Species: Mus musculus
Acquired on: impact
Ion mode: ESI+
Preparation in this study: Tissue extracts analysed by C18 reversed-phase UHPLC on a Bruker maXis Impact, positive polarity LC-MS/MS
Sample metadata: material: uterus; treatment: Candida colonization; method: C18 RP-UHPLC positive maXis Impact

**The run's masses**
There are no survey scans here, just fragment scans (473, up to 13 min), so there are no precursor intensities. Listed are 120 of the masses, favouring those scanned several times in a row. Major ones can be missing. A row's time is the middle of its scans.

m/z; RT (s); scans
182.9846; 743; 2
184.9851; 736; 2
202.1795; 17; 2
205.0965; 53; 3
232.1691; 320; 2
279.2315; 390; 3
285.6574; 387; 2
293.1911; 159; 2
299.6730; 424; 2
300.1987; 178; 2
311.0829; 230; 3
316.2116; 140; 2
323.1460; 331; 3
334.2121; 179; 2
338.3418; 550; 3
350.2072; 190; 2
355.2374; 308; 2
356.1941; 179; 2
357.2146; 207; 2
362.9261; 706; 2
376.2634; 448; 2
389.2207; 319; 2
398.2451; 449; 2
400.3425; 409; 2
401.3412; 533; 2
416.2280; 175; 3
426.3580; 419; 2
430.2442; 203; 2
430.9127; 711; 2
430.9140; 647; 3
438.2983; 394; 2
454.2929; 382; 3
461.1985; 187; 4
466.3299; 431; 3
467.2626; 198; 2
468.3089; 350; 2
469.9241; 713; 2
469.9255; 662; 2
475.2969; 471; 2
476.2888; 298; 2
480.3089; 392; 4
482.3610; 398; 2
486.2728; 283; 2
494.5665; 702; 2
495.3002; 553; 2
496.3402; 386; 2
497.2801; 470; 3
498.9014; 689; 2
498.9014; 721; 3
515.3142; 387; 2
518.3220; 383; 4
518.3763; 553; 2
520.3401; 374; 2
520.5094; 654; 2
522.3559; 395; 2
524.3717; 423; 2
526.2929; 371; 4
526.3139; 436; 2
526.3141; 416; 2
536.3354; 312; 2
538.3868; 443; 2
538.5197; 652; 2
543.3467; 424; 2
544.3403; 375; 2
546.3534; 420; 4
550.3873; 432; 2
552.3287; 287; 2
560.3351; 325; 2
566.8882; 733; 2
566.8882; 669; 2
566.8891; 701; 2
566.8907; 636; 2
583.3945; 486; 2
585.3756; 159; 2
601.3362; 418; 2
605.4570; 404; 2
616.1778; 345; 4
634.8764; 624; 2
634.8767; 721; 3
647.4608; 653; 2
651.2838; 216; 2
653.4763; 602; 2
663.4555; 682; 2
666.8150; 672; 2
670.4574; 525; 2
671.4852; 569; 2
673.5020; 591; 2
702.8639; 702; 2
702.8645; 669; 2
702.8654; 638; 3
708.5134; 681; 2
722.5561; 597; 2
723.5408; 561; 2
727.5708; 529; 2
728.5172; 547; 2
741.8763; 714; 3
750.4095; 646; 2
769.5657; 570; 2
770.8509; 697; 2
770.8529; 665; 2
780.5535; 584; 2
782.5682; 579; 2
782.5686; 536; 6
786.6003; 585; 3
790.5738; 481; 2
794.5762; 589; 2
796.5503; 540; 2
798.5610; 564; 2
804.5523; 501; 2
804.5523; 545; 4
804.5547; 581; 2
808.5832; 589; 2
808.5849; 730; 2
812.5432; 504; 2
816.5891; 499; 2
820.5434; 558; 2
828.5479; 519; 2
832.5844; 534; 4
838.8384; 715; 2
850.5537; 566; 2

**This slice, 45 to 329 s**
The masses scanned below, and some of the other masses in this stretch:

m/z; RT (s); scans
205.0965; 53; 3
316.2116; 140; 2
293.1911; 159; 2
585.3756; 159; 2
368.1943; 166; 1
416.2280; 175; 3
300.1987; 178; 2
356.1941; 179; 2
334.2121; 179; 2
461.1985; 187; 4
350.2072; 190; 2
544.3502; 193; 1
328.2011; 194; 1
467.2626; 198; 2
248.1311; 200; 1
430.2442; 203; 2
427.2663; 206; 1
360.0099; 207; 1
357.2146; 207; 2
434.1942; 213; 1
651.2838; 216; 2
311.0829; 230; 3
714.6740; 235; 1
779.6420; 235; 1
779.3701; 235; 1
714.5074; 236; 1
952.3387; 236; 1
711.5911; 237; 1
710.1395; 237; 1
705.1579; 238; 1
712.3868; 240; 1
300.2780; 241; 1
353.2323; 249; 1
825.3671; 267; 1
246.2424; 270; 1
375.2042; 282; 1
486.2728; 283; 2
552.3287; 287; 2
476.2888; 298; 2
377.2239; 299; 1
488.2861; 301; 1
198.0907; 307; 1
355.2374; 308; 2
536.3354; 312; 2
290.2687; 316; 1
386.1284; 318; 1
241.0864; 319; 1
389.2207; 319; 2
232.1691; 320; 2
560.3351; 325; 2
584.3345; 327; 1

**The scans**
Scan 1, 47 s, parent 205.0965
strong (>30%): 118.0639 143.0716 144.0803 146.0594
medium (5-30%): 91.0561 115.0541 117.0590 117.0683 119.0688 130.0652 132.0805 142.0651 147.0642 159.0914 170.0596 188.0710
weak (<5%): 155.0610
C11H12N2O2, seen as [M+H]+. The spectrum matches Tryptophan, c12ccccc1[nH]cc2CC(N)C(=O)O (MSI level 2). Belongs to Organoheterocyclic compounds > Indoles and derivatives.
Fragment ions: 188.0710 = C11H10NO2+ loss of NH3; 170.0596 = C11H8NO+ loss of H2O + NH3; 159.0914 = C10H11N2+ tryptophan immonium; 146.0594 = C9H8NO+ loss of C2H5NO; 144.0803 = C10H10N+ loss of CH3NO2; 142.0651 = C10H8N+ loss of CH5NO2; 132.0805 = C9H10N+ loss of C2H3NO2; 130.0652 = C9H8N+ indolylmethyl (quinolinium); 118.0639 = C8H8N+ loss of C3H5NO2; 115.0541 = C9H7+ loss of C2H6N2O2

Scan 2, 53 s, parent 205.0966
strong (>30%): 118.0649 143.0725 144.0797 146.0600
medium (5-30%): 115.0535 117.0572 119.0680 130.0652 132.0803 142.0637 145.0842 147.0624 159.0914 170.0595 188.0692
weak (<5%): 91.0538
[M+H]+, C11H12N2O2, c1(CC(N)C(=O)O)c[nH]c2ccccc12, Tryptophan [level 2].
Fragment ions: 188.0692 = C11H10NO2+ loss of NH3; 170.0595 = C11H8NO+ loss of H2O + NH3; 159.0914 = C10H11N2+ tryptophan immonium; 146.0600 = C9H8NO+ loss of C2H5NO; 144.0797 = C10H10N+ loss of CH3NO2; 143.0725 = C10H9N+•; 132.0803 = C9H10N+ loss of C2H3NO2; 130.0652 = C9H8N+ indolylmethyl (quinolinium); 118.0649 = C8H8N+ loss of C3H5NO2; 115.0535 = C9H7+ loss of C2H6N2O2; 91.0538 = C7H7+ loss of C4H6N2O2

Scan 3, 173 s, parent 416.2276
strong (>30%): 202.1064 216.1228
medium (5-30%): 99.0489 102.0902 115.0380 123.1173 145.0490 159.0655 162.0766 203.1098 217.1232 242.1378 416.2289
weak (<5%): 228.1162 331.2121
Likely formula C20H33NO8 ([M+H]+, ion C20H34NO8+). Confidence 0.98.
Possible structures for C20H33NO8 [M+H]+ (probability): COC(=O)CCC(=O)OCCN1C(C)(C)CC(OC(=O)CCC(=O)O)CC1(C)C (in silico) 17%; something else 83%
Fragment ions: 416.2289 = C20H34NO8+ precursor; 331.2121 = C17H31O6+ loss of C3H3NO2; 242.1378 = C12H20NO4+ loss of C8H14O4; 216.1228 = C10H18NO4+; 202.1064 = C9H16NO4+; 162.0766 = C6H12NO4+; 159.0655 = C7H11O4+; 145.0490 = C6H9O4+; 123.1173 = C9H15+; 115.0380 = C5H7O3+; 102.0902 = C5H12NO+

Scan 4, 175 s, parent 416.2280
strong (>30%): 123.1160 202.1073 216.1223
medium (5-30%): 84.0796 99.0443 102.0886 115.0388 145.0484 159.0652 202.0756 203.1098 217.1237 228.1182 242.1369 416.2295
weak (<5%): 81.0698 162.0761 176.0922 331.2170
Likely formula C20H33NO8 ([M+H]+, ion C20H34NO8+). Confidence 0.94.
Fragment ions: 416.2295 = C20H34NO8+ precursor; 216.1223 = C10H18NO4+; 202.1073 = C9H16NO4+; 176.0922 = C7H14NO4+; 162.0761 = C6H12NO4+; 159.0652 = C7H11O4+; 145.0484 = C6H9O4+; 123.1160 = C9H15+; 115.0388 = C5H7O3+; 99.0443 = C5H7O2+; 84.0796 = C5H10N+; 81.0698 = C6H9+

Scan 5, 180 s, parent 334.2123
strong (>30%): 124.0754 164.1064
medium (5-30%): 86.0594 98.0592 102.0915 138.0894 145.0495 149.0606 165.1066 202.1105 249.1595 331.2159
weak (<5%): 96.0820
Likely formula C18H27N3O3 ([M+H]+, ion C18H28N3O3+). Confidence 0.88.
Possible structures for C18H27N3O3 [M+H]+ (probability): O=C1CCCN1C=CCC(CCN1CCCC1=O)N1CCCC1=O (in silico) 7%; O=C1CCCN1C1CC(N2CCCC2=O)CC(N2CCCC2=O)C1 (in silico) 3%; something else 90%
Fragment ions: 249.1595 = C14H21N2O2+ loss of C4H7NO; 164.1064 = C10H14NO+ loss of C8H14N2O2; 124.0754 = C7H10NO+; 102.0915 = C5H12NO+; 98.0592 = C5H8NO+; 86.0594 = C4H8NO+

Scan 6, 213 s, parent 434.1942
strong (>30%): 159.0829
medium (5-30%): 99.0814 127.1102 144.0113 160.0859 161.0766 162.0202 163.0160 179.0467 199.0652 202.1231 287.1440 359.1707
Likely formula C18H31N3O7S ([M+H]+, ion C18H32N3O7S+). Confidence 0.95. Class: Carboxylic acids and derivatives.
Possible structures for C18H31N3O7S [M+H]+ (probability): CCCCCC(=O)CCSCC(NC(=O)CCC(N)C(=O)O)C(=O)NCC(=O)O (in silico) 21%; something else 79%
Fragment ions: 287.1440 = C16H21N3S+•; 202.1231 = C13H16NO+; 163.0160 = C4H7N2O3S+; 159.0829 = C8H15OS+; 144.0113 = C5H6NO2S+

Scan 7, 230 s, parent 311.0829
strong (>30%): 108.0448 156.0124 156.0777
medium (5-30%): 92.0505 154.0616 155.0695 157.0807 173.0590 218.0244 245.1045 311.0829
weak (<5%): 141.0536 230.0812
[M+H]+ of C12H14N4O4S, probably Sulfadimethoxine, COc1cc(NS(=O)(=O)c2ccc(N)cc2)nc(OC)n1. Confidence 0.79. Class: Benzene and substituted derivatives.
Possible structures for C12H14N4O4S [M+H]+ (probability): Sulfadimethoxine, COc1cc(NS(=O)(=O)c2ccc(N)cc2)nc(OC)n1 79%; sulphamoprine, COc1cc(OC)nc(NS(=O)(=O)c2ccc(N)cc2)n1 9%; Sulfadoxine, COc1ncnc(NS(=O)(=O)c2ccc(N)cc2)c1OC 5%; something else 7%
Fragment ions: 311.0829 = C12H15N4O4S+ precursor; 155.0695 = C8H11O3+ loss of C4H4N4OS; 154.0616 = C6H8N3O2+ loss of C6H7NO2S; 141.0536 = C7H9O3+ loss of C5H6N4OS; 108.0448 = C6H6NO+

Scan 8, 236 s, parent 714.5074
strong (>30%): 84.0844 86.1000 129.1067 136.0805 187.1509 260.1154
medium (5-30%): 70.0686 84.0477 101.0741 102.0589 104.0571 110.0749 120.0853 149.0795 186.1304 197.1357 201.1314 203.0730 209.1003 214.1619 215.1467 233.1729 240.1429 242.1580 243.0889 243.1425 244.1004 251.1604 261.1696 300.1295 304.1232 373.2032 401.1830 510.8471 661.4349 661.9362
Ion formula probably C39H73NO8P+. This spectrum alone may not be enough to confirm it. Much of the strong signal is not assigned to this ion.

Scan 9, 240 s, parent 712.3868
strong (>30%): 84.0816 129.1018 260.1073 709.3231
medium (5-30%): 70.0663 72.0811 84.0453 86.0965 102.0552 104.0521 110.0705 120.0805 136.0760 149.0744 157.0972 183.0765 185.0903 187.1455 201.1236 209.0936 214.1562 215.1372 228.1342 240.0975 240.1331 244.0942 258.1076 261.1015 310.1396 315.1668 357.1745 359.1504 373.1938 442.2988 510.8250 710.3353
By mass alone: 157.0972 C7H13N2O2+, 136.0760 C8H10NO+, 129.1018 C6H13N2O+, 120.0805 C8H10N+, 110.0705 C5H8N3+, 102.0552 C4H8NO2+, 86.0965 C5H12N+, 72.0811 C4H10N+. Possible markers: 136.0760 (tyrosine immonium), 120.0805 (phenylalanine immonium), 86.0965 (leucine or isoleucine immonium). No formula scored well. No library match.

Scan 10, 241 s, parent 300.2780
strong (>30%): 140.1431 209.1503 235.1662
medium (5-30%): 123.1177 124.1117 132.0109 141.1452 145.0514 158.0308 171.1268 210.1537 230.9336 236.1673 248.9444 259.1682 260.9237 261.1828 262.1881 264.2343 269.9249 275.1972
No formula scored well. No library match.

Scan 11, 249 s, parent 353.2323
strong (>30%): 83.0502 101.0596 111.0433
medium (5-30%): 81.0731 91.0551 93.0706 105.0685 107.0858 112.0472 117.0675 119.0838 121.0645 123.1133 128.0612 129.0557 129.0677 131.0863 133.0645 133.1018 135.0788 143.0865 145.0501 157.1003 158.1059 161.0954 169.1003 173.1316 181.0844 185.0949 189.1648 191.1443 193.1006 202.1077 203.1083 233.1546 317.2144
Tentatively PGI2, CCCCCC(O)C=CC1C(O)CC2OC(=CCCCC(=O)O)CC21 or a related isomer (C20H32O5, [M+H]+). A better scan would help confirm this. Confidence 0.51.
Fragment ions: 193.1006 = C15H13+; 185.0949 = C13H13O+; 173.1316 = C13H17+ loss of C7H16O5; 169.1003 = C13H13+; 161.0954 = C11H13O+ loss of C9H20O4; 157.1003 = C12H13+; 145.0501 = C6H9O4+; 133.1018 = C10H13+; 133.0645 = C9H9O+; 121.0645 = C8H9O+; 111.0433 = C6H7O2+; 107.0858 = C8H11+; 101.0596 = C5H9O2+; 93.0706 = C7H9+

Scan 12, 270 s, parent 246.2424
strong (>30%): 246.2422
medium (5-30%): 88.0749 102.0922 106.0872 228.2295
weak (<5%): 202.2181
Ion formula C14H32NO2+; adduct and structure open. A better scan would help confirm this.

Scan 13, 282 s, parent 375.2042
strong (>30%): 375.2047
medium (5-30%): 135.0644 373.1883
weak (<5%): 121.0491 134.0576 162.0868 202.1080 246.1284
Ion formula C22H28N2NaO2+; adduct and structure open. Another ion of the same compound would help confirm this. Confidence 0.92.
Fragment ions: 375.2047 = C22H28N2NaO2+ precursor; 134.0576 = C6H9NNaO+

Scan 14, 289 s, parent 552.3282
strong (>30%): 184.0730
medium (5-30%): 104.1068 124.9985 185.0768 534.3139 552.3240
A weak lead: LPC 18:2;O2, C26H50NO9P, [M+H]+. Confidence 0.89.
Fragment ions: 552.3240 = C26H51NO9P+ precursor; 104.1068 = C5H14NO+

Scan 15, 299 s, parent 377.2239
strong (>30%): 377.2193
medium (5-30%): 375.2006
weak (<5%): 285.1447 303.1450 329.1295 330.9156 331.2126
Ion formula probably C24H29N2O2+. A better scan would help confirm this.

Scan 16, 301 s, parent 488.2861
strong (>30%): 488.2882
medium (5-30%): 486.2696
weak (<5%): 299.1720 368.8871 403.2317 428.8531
Ion formula probably C28H39N3NaO3+. A better scan would help confirm this.

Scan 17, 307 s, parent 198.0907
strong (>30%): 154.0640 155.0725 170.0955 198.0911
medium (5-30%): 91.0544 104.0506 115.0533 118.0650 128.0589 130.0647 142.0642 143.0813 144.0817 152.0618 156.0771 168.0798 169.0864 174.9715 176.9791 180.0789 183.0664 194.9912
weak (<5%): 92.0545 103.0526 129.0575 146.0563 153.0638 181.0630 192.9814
Ion formula C13H12NO+; adduct and structure open. Confidence 0.99.
Fragment ions: 198.0911 = C13H12NO+ precursor; 170.0955 = C12H12N+ loss of CO; 168.0798 = C12H10N+ loss of CH2O; 155.0725 = C11H9N+•; 154.0640 = C11H8N+ loss of C2H4O; 152.0618 = C12H8+•; 142.0642 = C10H8N+ loss of C3H4O; 130.0647 = C9H8N+ loss of C4H4O; 118.0650 = C8H8N+ loss of C5H4O; 115.0533 = C9H7+ loss of C4H5NO; 91.0544 = C7H7+ loss of C6H5NO

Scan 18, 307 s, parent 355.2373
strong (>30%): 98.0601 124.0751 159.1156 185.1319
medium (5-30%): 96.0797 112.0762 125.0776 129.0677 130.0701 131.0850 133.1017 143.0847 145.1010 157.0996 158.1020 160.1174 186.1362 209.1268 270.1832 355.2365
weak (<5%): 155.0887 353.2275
Ion formula probably C22H31N2O2+. A better scan would help confirm this. Confidence 0.76.
Fragment ions: 355.2365 = C22H31N2O2+ precursor; 185.1319 = C14H17+ loss of C8H14N2O2; 159.1156 = C12H15+ loss of C10H16N2O2; 145.1010 = C11H13+; 143.0847 = C11H11+; 133.1017 = C10H13+; 131.0850 = C10H11+; 124.0751 = C7H10NO+; 112.0762 = C6H10NO+; 98.0601 = C5H8NO+; 96.0797 = C6H10N+

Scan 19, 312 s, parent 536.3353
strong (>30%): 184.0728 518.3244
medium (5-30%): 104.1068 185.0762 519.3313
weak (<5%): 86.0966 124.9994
Likely formula C26H50NO8P ([M+H]+, ion C26H51NO8P+). Confidence 0.81. Class: Glycerophospholipids.
Fragment ions: 518.3244 = C26H49NO7P+ loss of H2O; 124.9994 = C2H6O4P+; 104.1068 = C5H14NO+; 86.0966 = C5H12N+

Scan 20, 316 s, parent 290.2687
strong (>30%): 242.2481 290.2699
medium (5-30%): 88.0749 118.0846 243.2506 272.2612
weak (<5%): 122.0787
Ion formula probably C16H36NO3+. This spectrum alone may not be enough to confirm it. Confidence 0.74.
Possible structures for C16H35NO3 [M+H]+ (probability): N,N-bis(2-hydroxyethyl)dodecan-1-amine oxide, CCCCCCCCCCCC[N+]([O-])(CCO)CCO 34%; something else 66%
Fragment ions: 290.2699 = C16H36NO3+ precursor; 242.2481 = C15H32NO+ loss of CH4O2; 88.0749 = C4H10NO+

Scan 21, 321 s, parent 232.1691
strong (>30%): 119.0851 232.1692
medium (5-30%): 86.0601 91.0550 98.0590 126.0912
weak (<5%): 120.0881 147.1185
Likely formula C15H21NO ([M+H]+, ion C15H22NO+). Confidence 0.95. Class: Benzene and substituted derivatives.
Fragment ions: 232.1692 = C15H22NO+ precursor; 126.0912 = C7H12NO+ loss of C8H10; 119.0851 = C9H11+ loss of C6H11NO; 98.0590 = C5H8NO+ loss of C10H14; 91.0550 = C7H7+ loss of C8H15NO; 86.0601 = C4H8NO+ loss of C11H14

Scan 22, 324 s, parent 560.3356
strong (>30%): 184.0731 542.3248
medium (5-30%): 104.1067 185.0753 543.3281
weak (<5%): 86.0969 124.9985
Likely formula C28H50NO8P ([M+H]+, ion C28H51NO8P+). Confidence 0.99.
Fragment ions: 542.3248 = C28H49NO7P+ loss of H2O; 124.9985 = C2H6O4P+; 104.1067 = C5H14NO+; 86.0969 = C5H12N+

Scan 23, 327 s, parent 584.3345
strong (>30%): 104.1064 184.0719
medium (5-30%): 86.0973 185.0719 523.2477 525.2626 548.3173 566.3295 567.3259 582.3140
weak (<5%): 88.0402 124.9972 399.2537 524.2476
Likely the lipid PC 22:5 (C30H50NO8P, [M+H]+). A better scan would help confirm this. Confidence 0.78.
Fragment ions: 399.2537 = C25H35O4+; 104.1064 = C5H14NO+

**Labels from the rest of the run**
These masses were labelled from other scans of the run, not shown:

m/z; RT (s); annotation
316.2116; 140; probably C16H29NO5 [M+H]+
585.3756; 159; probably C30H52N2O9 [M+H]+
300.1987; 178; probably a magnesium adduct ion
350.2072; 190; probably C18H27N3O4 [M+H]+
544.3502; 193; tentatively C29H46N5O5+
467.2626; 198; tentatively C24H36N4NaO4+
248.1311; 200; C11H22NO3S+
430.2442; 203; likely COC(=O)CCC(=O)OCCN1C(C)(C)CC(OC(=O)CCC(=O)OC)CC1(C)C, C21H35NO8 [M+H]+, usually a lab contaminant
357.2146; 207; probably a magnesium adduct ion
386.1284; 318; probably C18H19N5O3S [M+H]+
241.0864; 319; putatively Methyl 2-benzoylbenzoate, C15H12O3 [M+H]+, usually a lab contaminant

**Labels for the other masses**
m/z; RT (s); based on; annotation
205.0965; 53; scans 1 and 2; putatively Tryptophan, C11H12N2O2 [M+H]+
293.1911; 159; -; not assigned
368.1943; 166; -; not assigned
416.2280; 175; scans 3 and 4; probably C20H33NO8 [M+H]+
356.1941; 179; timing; probably [M+Na]+ of the molecule that gives 334.2121 (C18H27N3O3)
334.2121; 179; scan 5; probably C18H27N3O3 [M+H]+
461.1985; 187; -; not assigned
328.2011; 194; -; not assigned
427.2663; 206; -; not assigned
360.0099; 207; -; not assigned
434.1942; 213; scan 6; probably C18H31N3O7S [M+H]+
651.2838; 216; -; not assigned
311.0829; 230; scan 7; likely Sulfadimethoxine, C12H14N4O4S [M+H]+, often an added standard
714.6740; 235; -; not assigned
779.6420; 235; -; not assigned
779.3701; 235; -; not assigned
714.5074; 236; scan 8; tentatively C39H73NO8P+ (the spectrum may be mixed)
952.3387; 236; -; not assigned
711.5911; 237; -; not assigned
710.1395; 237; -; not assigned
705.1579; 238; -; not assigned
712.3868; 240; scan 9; not assigned
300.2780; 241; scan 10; not assigned
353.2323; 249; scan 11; tentatively PGI2 or an isomer, C20H32O5 [M+H]+
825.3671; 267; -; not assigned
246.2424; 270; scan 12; probably C14H32NO2+
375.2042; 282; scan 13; probably C22H28N2NaO2+
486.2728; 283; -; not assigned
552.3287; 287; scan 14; tentatively LPC 18:2;O2, C26H50NO9P [M+H]+
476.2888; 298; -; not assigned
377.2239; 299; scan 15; tentatively C24H29N2O2+
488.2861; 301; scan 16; tentatively C28H39N3NaO3+
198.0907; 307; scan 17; C13H12NO+
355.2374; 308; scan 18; tentatively C22H31N2O2+
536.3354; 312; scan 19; probably C26H50NO8P [M+H]+
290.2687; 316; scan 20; tentatively C16H36NO3+
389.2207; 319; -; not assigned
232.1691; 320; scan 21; probably C15H21NO [M+H]+
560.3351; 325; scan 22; probably C28H50NO8P [M+H]+
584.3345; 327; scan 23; likely PC 22:5, C30H50NO8P [M+H]+

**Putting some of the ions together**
- At 179 s, 2 masses probably come from one molecule, C18H27N3O3: 334.2121 [M+H]+ and 356.1941 [M+Na]+.